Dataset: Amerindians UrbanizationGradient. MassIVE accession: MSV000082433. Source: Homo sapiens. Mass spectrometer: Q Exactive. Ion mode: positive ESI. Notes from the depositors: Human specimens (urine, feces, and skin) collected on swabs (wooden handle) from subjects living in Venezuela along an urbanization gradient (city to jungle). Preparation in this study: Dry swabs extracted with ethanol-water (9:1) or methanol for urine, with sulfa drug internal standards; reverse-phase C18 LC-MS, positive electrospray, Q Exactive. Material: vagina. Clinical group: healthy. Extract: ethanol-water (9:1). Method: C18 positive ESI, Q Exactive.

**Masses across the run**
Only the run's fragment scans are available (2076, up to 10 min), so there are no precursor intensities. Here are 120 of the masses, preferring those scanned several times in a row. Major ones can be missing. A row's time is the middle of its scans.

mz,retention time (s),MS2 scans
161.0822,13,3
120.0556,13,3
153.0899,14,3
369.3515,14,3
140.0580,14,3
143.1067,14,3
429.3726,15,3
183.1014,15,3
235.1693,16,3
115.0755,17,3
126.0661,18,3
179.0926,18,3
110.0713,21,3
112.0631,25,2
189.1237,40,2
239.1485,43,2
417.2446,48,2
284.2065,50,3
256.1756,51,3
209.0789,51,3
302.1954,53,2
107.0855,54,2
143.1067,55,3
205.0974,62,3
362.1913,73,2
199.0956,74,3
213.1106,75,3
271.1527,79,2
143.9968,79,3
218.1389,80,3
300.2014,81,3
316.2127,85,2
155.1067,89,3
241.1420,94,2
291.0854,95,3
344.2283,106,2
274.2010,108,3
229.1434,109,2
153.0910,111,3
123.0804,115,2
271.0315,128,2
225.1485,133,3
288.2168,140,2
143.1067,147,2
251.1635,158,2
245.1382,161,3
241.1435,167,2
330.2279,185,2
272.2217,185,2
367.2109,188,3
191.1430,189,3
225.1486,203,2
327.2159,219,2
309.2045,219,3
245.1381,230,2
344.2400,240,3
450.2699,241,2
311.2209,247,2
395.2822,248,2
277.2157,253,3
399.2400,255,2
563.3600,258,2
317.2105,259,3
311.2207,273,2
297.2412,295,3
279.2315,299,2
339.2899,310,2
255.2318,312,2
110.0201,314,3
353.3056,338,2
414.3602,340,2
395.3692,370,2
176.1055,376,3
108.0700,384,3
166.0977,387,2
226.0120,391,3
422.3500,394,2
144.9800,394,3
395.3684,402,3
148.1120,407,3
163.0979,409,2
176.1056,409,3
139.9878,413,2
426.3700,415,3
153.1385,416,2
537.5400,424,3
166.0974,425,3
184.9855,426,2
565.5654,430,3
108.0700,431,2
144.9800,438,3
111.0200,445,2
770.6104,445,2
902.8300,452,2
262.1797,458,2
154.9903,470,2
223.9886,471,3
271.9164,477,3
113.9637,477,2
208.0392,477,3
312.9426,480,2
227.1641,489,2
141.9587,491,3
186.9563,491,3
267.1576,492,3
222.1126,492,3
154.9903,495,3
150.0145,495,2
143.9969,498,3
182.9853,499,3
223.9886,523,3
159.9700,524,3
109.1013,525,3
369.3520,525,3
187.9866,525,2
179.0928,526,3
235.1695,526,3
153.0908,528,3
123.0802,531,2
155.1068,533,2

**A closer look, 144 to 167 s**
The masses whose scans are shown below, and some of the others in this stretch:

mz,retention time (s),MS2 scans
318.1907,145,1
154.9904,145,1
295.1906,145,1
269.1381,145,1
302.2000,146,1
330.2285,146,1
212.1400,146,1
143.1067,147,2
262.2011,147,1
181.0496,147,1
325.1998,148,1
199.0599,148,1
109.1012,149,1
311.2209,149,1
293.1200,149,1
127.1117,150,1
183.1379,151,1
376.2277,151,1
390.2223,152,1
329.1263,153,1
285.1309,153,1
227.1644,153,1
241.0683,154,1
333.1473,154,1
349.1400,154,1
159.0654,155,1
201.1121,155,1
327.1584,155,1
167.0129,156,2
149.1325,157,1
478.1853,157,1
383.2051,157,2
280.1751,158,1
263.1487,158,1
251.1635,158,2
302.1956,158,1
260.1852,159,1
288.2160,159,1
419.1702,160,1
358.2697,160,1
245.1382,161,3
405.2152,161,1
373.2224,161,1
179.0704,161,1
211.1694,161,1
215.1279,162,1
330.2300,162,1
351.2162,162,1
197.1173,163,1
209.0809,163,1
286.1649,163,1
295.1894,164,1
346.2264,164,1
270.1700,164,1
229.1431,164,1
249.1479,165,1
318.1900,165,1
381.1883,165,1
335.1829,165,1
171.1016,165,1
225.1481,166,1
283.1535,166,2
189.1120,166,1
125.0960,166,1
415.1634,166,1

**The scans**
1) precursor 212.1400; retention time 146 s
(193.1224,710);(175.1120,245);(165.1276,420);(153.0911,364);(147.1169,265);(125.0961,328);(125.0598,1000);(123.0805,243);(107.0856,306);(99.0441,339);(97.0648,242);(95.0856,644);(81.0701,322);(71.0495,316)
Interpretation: Ranked ion formulas (unconfirmed): C8H23NO3P+, score 0.69. If C8H23NO3P+: assigned ions: 107.0856 C8H11+, 95.0856 C7H11+, 81.0701 C6H9+.

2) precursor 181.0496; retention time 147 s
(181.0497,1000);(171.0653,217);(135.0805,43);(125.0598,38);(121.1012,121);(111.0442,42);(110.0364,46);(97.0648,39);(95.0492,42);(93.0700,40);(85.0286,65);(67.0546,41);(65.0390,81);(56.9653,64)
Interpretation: Tentatively Syringic acid, COc1cc(C(=O)O)cc(OC)c1O (C9H10O5, [M+H-H2O]+).

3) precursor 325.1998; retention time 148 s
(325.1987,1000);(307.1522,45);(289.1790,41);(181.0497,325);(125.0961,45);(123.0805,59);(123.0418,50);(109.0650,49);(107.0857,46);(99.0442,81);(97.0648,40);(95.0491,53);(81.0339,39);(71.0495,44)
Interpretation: Ranked ion formulas (unconfirmed): C18H29O5+, score 0.84. If C18H29O5+: fragment formulas: 289.1790 C18H25O3+, 181.0497 C9H9O4+, 109.0650 C7H9O+, 107.0857 C8H11+, 99.0442 C5H7O2+, 97.0648 C6H9O+, 95.0491 C6H7O+, 81.0339 C5H5O+, 71.0495 C4H7O+. Mass differences fit 2 H2O to 289.1790.

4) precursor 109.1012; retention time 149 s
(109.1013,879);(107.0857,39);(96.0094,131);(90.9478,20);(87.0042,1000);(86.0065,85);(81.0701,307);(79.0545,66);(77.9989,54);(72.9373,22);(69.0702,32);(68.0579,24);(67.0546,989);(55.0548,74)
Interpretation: Composition C8H13+; not identified further. (p = 1.00).
Peaks:
55.0548 C4H7+
67.0546 C5H7+
79.0545 C6H7+
81.0701 C6H9+
109.1013 precursor

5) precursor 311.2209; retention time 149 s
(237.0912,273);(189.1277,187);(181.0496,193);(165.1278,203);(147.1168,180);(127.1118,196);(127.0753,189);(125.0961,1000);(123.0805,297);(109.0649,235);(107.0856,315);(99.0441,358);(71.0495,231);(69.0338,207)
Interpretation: A weak lead: FA 18:3;O2, C18H30O4, [M+H]+. (p = 0.57).
Peaks:
69.0338 C4H5O+
71.0495 C4H7O+
99.0441 C5H7O2+
107.0856 C8H11+
109.0649 C7H9O+
127.0753 C7H11O2+
127.1118 C8H15O+
147.1168 C11H15+
165.1278 C11H17O+

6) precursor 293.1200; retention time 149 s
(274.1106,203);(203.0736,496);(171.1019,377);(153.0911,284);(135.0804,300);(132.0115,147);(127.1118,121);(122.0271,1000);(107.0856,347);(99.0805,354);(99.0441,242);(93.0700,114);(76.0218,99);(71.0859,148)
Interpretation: Small ions: 107.0856 C8H11+, 93.0700 C7H9+, 71.0859 C5H11+.

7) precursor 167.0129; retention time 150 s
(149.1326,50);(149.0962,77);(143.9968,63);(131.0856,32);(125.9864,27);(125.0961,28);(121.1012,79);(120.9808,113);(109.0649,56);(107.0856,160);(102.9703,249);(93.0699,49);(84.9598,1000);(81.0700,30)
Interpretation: Probably not a sample metabolite as such: calcium adduct ion, CaC5H7N2O2+. (p = 0.52)

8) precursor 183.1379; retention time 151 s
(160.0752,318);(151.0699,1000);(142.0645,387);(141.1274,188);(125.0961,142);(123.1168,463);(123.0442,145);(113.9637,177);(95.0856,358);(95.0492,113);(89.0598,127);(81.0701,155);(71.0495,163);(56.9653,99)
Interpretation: C11H19O2+; most likely C11H18O2 as [M+H]+. No structure assigned. Some main peaks are unassigned, so the spectrum may be mixed.

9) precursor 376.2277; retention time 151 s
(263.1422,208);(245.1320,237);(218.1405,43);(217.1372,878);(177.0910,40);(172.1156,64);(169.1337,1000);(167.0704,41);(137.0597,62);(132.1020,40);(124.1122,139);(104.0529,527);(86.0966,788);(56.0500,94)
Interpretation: Tentatively Met-Leu-Leu, CSCCC(N)C(=O)NC(CC(C)C)C(=O)NC(CC(C)C)C(=O)O or a related isomer (C17H33N3O4S, [M+H]+). (p = 0.52).
Peaks:
56.0500 C3H6N+
86.0966 C5H12N+
104.0529 C4H10NS+
124.1122 C8H14N+
137.0597 C8H9O2+
167.0704 C9H11O3+
169.1337 C9H17N2O+
172.1156 C9H18NS+
217.1372 C10H21N2OS+
245.1320 C11H21N2O2S+
263.1422 C11H23N2O3S+

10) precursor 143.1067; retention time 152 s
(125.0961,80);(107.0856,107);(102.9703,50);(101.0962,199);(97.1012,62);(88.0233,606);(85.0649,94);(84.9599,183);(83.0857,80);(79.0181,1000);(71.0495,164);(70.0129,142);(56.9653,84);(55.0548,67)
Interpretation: C8H15O2+; most likely C8H14O2 as [M+H]+. No structure assigned. Some main peaks are unassigned, so the spectrum may be mixed.

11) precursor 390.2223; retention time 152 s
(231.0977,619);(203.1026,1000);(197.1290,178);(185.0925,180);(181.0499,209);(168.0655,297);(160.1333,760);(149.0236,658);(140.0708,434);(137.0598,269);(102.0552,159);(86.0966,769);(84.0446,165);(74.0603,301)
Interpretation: Ranked ion formulas (unconfirmed): C17H32N3O7+, score 0.11. Small ions: 102.0552 C4H8NO2+, 86.0966 C5H12N+, 84.0446 C4H6NO+, 74.0603 C3H8NO+.

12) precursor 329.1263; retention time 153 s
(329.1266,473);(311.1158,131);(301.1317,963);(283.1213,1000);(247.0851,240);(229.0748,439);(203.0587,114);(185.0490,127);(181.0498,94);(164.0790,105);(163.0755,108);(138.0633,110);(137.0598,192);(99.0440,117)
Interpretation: Likely metal adduct ion. A better scan would help confirm this. (p = 0.76)

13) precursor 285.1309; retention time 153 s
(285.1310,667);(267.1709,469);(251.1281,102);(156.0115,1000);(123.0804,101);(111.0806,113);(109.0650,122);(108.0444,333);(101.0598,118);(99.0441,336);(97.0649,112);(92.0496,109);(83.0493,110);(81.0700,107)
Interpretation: Best ion formula, uncertain: C12H22NaO6+. This ion alone may not settle the call.

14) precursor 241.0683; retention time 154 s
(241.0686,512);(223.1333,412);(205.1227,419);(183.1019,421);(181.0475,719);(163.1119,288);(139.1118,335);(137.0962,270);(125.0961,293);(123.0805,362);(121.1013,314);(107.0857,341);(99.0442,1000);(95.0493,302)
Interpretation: C9H14NaO6+; most likely C9H14O6 as [M+Na]+. No structure assigned. (p = 0.98).
Peaks:
95.0493 C6H7O+
99.0442 C5H7O2+
181.0475 C7H10NaO4+
241.0686 precursor

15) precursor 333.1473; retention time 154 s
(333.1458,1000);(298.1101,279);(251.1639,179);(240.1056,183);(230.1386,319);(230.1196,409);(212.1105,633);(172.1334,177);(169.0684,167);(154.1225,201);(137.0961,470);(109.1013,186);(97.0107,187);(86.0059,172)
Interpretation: Mass differences fit H2O + NH3 to 298.1101. Small ions: 109.1013 C8H13+.

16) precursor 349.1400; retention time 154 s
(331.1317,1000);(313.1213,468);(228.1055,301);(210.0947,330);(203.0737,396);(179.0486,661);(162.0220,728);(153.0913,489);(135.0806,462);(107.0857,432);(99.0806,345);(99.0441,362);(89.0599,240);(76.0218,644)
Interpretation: Composition C20H22NaO4+; not identified further. This ion alone may not settle the call. (p = 0.98).
Peaks:
99.0441 C5H7O2+
99.0806 C6H11O+
107.0857 C8H11+
135.0806 C9H11O+
153.0913 C9H13O2+
179.0486 C13H7O+
331.1317 C20H20NaO3+

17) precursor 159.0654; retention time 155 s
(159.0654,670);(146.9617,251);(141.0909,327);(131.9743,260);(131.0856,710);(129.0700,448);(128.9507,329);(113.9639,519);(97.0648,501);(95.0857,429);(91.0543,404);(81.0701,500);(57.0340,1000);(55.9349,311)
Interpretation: C7H11O4+; most likely C7H10O4 as [M+H]+. No structure assigned. Some main peaks are unassigned, so the spectrum may be mixed.

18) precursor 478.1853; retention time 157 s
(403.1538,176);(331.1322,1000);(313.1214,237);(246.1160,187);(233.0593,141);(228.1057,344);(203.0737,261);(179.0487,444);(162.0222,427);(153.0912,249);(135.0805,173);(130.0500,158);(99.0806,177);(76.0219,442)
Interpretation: C19H32N3O9S+; most likely C19H31N3O9S as [M+H]+. No structure assigned. (p = 0.98).
Chance of each structure for C19H31N3O9S [M+H]+:
CCCCCC(=O)C(CC(=O)O)SCC(NC(=O)CCC(N)C(=O)O)C(=O)NCC(=O)O (in silico): 5%
NC(CCC(=O)NC(CSC1CC(=O)OC1CCCCCO)C(=O)NCC(=O)O)C(=O)O (in silico): 4%
CCCCCC(=O)CC(SCC(NC(=O)CCC(N)C(=O)O)C(=O)NCC(=O)O)C(=O)O (in silico): 3%
none of these: 88%
Peaks:
76.0219 C2H6NS+
99.0806 C6H11O+
130.0500 C5H8NO3+
135.0805 C9H11O+
153.0912 C9H13O2+
162.0222 C5H8NO3S+
203.0737 C9H15O3S+
228.1057 C11H18NO2S+
246.1160 C11H20NO3S+
313.1214 C14H21N2O4S+
331.1322 C14H23N2O5S+
403.1538 C17H27N2O7S+

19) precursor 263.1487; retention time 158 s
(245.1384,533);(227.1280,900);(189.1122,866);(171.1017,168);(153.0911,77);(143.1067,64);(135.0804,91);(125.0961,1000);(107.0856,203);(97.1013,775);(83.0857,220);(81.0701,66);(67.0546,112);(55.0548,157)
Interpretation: Level 3: C12H22O6 | [M+H]+ | MG 9:1;O2 or isomer. The places of the oxygens and of any double bond are not determined.
Peaks:
55.0548 C4H7+
67.0546 C5H7+
81.0701 C6H9+
83.0857 C6H11+
97.1013 C7H13+
107.0856 C8H11+
135.0804 C9H11O+
143.1067 C8H15O2+
153.0911 C9H13O2+
171.1017 C9H15O3+
189.1122 C9H17O4+
227.1280 C12H19O4+
245.1384 C12H21O5+

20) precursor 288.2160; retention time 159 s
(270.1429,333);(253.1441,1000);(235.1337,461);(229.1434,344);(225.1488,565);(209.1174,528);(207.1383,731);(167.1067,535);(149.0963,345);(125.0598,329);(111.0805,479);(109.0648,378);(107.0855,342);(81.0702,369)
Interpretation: Best ion formula, uncertain: C15H30NO4+. A better scan would help confirm this. (p = 0.74).
Peaks:
81.0702 C6H9+
107.0855 C8H11+
109.0648 C7H9O+
111.0805 C7H11O+
125.0598 C7H9O2+
149.0963 C10H13O+
207.1383 C13H19O2+
225.1488 C13H21O3+
229.1434 C12H21O4+

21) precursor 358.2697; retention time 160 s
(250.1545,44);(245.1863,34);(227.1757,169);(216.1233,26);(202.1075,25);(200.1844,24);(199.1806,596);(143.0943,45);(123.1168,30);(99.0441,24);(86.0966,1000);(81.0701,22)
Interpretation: C18H36N3O4+; most likely C18H35N3O4 as [M+H]+. No structure assigned. (p = 0.97).
Chance of each structure for C18H35N3O4 [M+H]+:
Leu-leu-leu, CC(C)CC(N)C(=O)NC(CC(C)C)C(=O)NC(CC(C)C)C(=O)O: 15%
Ile-Ile-Ile, CCC(C)C(N)C(=O)NC(C(=O)NC(C(=O)O)C(C)CC)C(C)CC: 4%
none of these: 81%
Peaks:
86.0966 C5H12N+
199.1806 C11H23N2O+
227.1757 C12H23N2O2+

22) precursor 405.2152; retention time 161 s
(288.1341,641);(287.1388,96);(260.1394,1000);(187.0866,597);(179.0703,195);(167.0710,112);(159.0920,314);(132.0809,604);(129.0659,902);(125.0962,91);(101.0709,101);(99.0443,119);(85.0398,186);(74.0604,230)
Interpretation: Tentatively CC(C)C(NC(=O)C(Cc1c[nH]c2ccccc12)NC(=O)C(N)C(C)O)C(=O)O or a related isomer (C20H28N4O5, [M+H]+). (p = 0.62).
Peaks:
74.0604 C3H8NO+
85.0398 C3H5N2O+
99.0443 C5H7O2+
101.0709 C4H9N2O+
129.0659 C5H9N2O2+
132.0809 C9H10N+
159.0920 C10H11N2+
167.0710 C9H11O3+
179.0703 C10H11O3+
187.0866 C11H11N2O+
260.1394 C14H18N3O2+
287.1388 C16H19N2O3+
288.1341 C15H18N3O3+

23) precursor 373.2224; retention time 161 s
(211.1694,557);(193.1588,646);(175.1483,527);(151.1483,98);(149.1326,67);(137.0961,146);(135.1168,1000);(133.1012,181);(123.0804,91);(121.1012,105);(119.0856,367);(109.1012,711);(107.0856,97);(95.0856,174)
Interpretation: C19H33O7+; most likely C19H32O7 as [M+H]+. No structure assigned. (p = 0.98). Likely class: Fatty Acyls.
Chance of each structure for C19H32O7 [M+H]+:
CC1=CC(=O)CC(C)(C)C1CCC(C)OC1OC(CO)C(O)C(O)C1O: 12%
none of these: 88%
Peaks:
95.0856 C7H11+
107.0856 C8H11+
109.1012 C8H13+
119.0856 C9H11+
135.1168 C10H15+
137.0961 C9H13O+
149.1326 C11H17+
151.1483 C11H19+
175.1483 C13H19+
193.1588 C13H21O+
211.1694 C13H23O2+

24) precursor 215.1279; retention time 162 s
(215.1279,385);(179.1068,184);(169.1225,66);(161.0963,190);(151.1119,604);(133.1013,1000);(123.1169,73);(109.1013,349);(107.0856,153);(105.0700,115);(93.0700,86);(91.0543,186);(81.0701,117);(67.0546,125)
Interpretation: A weak lead: FA 11:2;O2, C11H18O4, [M+H]+. (p = 0.64).
Peaks:
67.0546 C5H7+
81.0701 C6H9+
91.0543 C7H7+
93.0700 C7H9+
105.0700 C8H9+
107.0856 C8H11+
109.1013 C8H13+
123.1169 C9H15+
151.1119 C10H15O+
161.0963 C11H13O+
169.1225 C10H17O2+
179.1068 C11H15O2+
215.1279 precursor

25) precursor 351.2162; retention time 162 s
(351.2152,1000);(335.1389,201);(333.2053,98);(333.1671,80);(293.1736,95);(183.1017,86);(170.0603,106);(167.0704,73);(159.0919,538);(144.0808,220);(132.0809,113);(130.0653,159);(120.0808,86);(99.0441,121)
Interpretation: Mass differences fit H2O to 333.2053. Small ions: 159.0919 C10H11N2+, 144.0808 C10H10N+, 132.0809 C9H10N+, 130.0653 C9H8N+, 120.0808 C8H10N+.

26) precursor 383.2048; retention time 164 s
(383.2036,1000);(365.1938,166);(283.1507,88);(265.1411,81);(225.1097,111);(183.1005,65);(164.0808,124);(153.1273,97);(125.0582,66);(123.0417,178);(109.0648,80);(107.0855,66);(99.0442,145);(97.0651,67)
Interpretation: Ranked ion formulas (unconfirmed): C18H32NaO7+, score 0.17. Mass differences fit H2O to 365.1938. Small ions: 107.0855 C8H11+, 97.0651 C6H9O+.

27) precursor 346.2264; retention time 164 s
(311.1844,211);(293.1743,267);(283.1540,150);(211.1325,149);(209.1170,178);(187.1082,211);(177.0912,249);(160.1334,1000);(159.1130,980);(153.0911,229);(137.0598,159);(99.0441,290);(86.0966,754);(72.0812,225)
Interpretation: Small ions: 86.0966 C5H12N+, 72.0812 C4H10N+.

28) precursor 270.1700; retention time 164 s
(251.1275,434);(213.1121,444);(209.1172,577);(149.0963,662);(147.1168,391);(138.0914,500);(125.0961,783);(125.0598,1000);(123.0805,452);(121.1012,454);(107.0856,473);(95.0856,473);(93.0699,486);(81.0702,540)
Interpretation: Composition C14H24NO4+; not identified further. (p = 0.93).
Peaks:
81.0702 C6H9+
93.0699 C7H9+
95.0856 C7H11+
107.0856 C8H11+
125.0598 C7H9O2+
147.1168 C11H15+
149.0963 C10H13O+
209.1172 C12H17O3+
213.1121 C11H17O4+

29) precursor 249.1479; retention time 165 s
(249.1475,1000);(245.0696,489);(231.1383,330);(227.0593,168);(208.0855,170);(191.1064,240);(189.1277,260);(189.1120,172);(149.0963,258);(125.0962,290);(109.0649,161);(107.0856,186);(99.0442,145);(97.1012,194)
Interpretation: Composition C15H21O3+; not identified further. (p = 0.95).
Peaks:
97.1012 C7H13+
99.0442 C5H7O2+
107.0856 C8H11+
109.0649 C7H9O+
149.0963 C10H13O+
189.1277 C13H17O+
191.1064 C12H15O2+
231.1383 C15H19O2+
249.1475 precursor

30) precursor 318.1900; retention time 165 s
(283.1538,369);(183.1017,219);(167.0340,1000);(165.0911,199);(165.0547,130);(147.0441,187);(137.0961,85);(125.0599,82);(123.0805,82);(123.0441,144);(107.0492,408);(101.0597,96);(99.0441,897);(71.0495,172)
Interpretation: C15H28NO6+; most likely C15H24O6 as [M+NH4]+. No structure assigned. (p = 0.88).
Peaks:
71.0495 C4H7O+
99.0441 C5H7O2+
101.0597 C5H9O2+
107.0492 C7H7O+
123.0441 C7H7O2+
125.0599 C7H9O2+
137.0961 C9H13O+
147.0441 C9H7O2+
165.0547 C9H9O3+
165.0911 C10H13O2+
167.0340 C8H7O4+
183.1017 C10H15O3+
283.1538 C15H23O5+

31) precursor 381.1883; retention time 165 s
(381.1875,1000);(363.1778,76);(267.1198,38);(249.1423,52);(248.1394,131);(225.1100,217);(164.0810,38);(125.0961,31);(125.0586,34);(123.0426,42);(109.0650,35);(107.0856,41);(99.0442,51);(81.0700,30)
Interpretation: C18H30NaO7+; most likely C18H30O7 as [M+Na]+. No structure assigned. A better scan would help confirm this. (p = 0.75).
Peaks:
81.0700 C6H9+
99.0442 C5H7O2+
107.0856 C8H11+
109.0650 C7H9O+
123.0426 C5H8NaO2+
225.1100 C10H18NaO4+
267.1198 C12H20NaO5+
363.1778 C18H28NaO6+
381.1875 precursor

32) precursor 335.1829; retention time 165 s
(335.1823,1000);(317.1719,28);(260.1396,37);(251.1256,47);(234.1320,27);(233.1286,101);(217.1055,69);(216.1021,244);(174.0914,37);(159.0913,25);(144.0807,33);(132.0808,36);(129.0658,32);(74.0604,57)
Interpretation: Composition C17H28NaO5+; not identified further. A better scan would help confirm this.

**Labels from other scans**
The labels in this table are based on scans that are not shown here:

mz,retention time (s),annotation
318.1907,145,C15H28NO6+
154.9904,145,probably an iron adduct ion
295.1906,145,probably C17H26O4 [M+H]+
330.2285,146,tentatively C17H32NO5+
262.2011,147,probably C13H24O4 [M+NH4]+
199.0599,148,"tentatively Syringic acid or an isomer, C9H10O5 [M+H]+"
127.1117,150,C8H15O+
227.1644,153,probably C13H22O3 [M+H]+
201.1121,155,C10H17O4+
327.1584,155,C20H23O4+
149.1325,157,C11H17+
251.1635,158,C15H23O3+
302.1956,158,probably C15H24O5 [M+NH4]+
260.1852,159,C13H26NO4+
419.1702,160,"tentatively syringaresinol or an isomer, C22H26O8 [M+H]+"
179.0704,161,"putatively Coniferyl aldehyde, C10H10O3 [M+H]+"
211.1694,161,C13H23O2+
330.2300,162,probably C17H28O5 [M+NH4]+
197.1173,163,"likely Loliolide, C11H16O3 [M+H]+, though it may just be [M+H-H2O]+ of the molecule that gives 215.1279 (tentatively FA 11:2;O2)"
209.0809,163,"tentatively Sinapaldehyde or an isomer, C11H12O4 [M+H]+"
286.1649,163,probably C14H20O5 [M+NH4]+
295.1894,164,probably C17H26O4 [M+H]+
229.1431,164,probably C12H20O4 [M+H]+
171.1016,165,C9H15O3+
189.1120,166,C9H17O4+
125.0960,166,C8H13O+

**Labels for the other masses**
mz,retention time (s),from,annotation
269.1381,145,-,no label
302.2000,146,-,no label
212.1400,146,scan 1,no label
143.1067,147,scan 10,probably C8H14O2 [M+H]+ (the spectrum may be mixed)
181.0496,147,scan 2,"tentatively Syringic acid, C9H10O5 [M+H-H2O]+"
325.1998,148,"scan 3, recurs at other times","no label (perhaps background, or a peak's tail)"
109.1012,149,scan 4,C8H13+
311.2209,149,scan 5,"tentatively FA 18:3;O2, C18H30O4 [M+H]+"
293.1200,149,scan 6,no label
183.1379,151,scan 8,probably C11H18O2 [M+H]+ (the spectrum may be mixed)
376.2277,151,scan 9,"tentatively Met-Leu-Leu or an isomer, C17H33N3O4S [M+H]+"
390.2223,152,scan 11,no label
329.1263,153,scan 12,probably a metal adduct ion
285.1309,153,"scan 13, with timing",probably [M+Na]+ of the molecule that gives 263.1487 (tentatively MG 9:1;O2 or an isomer)
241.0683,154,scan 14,probably C9H14O6 [M+Na]+
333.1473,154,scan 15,no label
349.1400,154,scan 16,probably C20H22NaO4+
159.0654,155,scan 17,probably C7H10O4 [M+H]+ (the spectrum may be mixed)
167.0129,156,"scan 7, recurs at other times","probably a calcium adduct ion (perhaps background, or a peak's tail)"
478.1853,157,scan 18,probably C19H31N3O9S [M+H]+
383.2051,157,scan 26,no label
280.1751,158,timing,probably [M+NH4]+ of the molecule that gives 263.1487 (tentatively MG 9:1;O2 or an isomer)
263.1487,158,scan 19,"tentatively MG 9:1;O2 or an isomer, C12H22O6 [M+H]+"
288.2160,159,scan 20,tentatively C15H30NO4+
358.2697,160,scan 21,probably C18H35N3O4 [M+H]+
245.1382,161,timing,probably [M+H-H2O]+ of the molecule that gives 263.1487 (tentatively MG 9:1;O2 or an isomer)
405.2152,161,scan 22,"tentatively CC(C)C(NC(=O)C(Cc1c[nH]c2ccccc12)NC(=O)C(N)C(C)O)C(=O)O or an isomer, C20H28N4O5 [M+H]+"
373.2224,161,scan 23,probably C19H32O7 [M+H]+
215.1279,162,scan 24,"tentatively FA 11:2;O2, C11H18O4 [M+H]+"
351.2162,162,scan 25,no label
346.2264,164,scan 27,no label
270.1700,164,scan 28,C14H24NO4+
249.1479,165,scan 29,C15H21O3+
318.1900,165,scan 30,probably C15H24O6 [M+NH4]+
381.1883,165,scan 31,probably C18H30O7 [M+Na]+
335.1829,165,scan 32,probably C17H28NaO5+
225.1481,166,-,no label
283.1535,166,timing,probably [M+H-H2O]+ of the molecule that gives 318.1900 (C15H24O6)
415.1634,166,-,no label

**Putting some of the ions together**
- At 158 s, 4 masses probably come from one molecule, tentatively MG 9:1;O2 or an isomer (C12H22O6): 263.1487 [M+H]+, 285.1309 [M+Na]+, 280.1751 [M+NH4]+ and 245.1382 [M+H-H2O]+.
- At 165 s, 2 masses probably come from one molecule, C15H24O6: 318.1900 [M+NH4]+ and 283.1535 [M+H-H2O]+.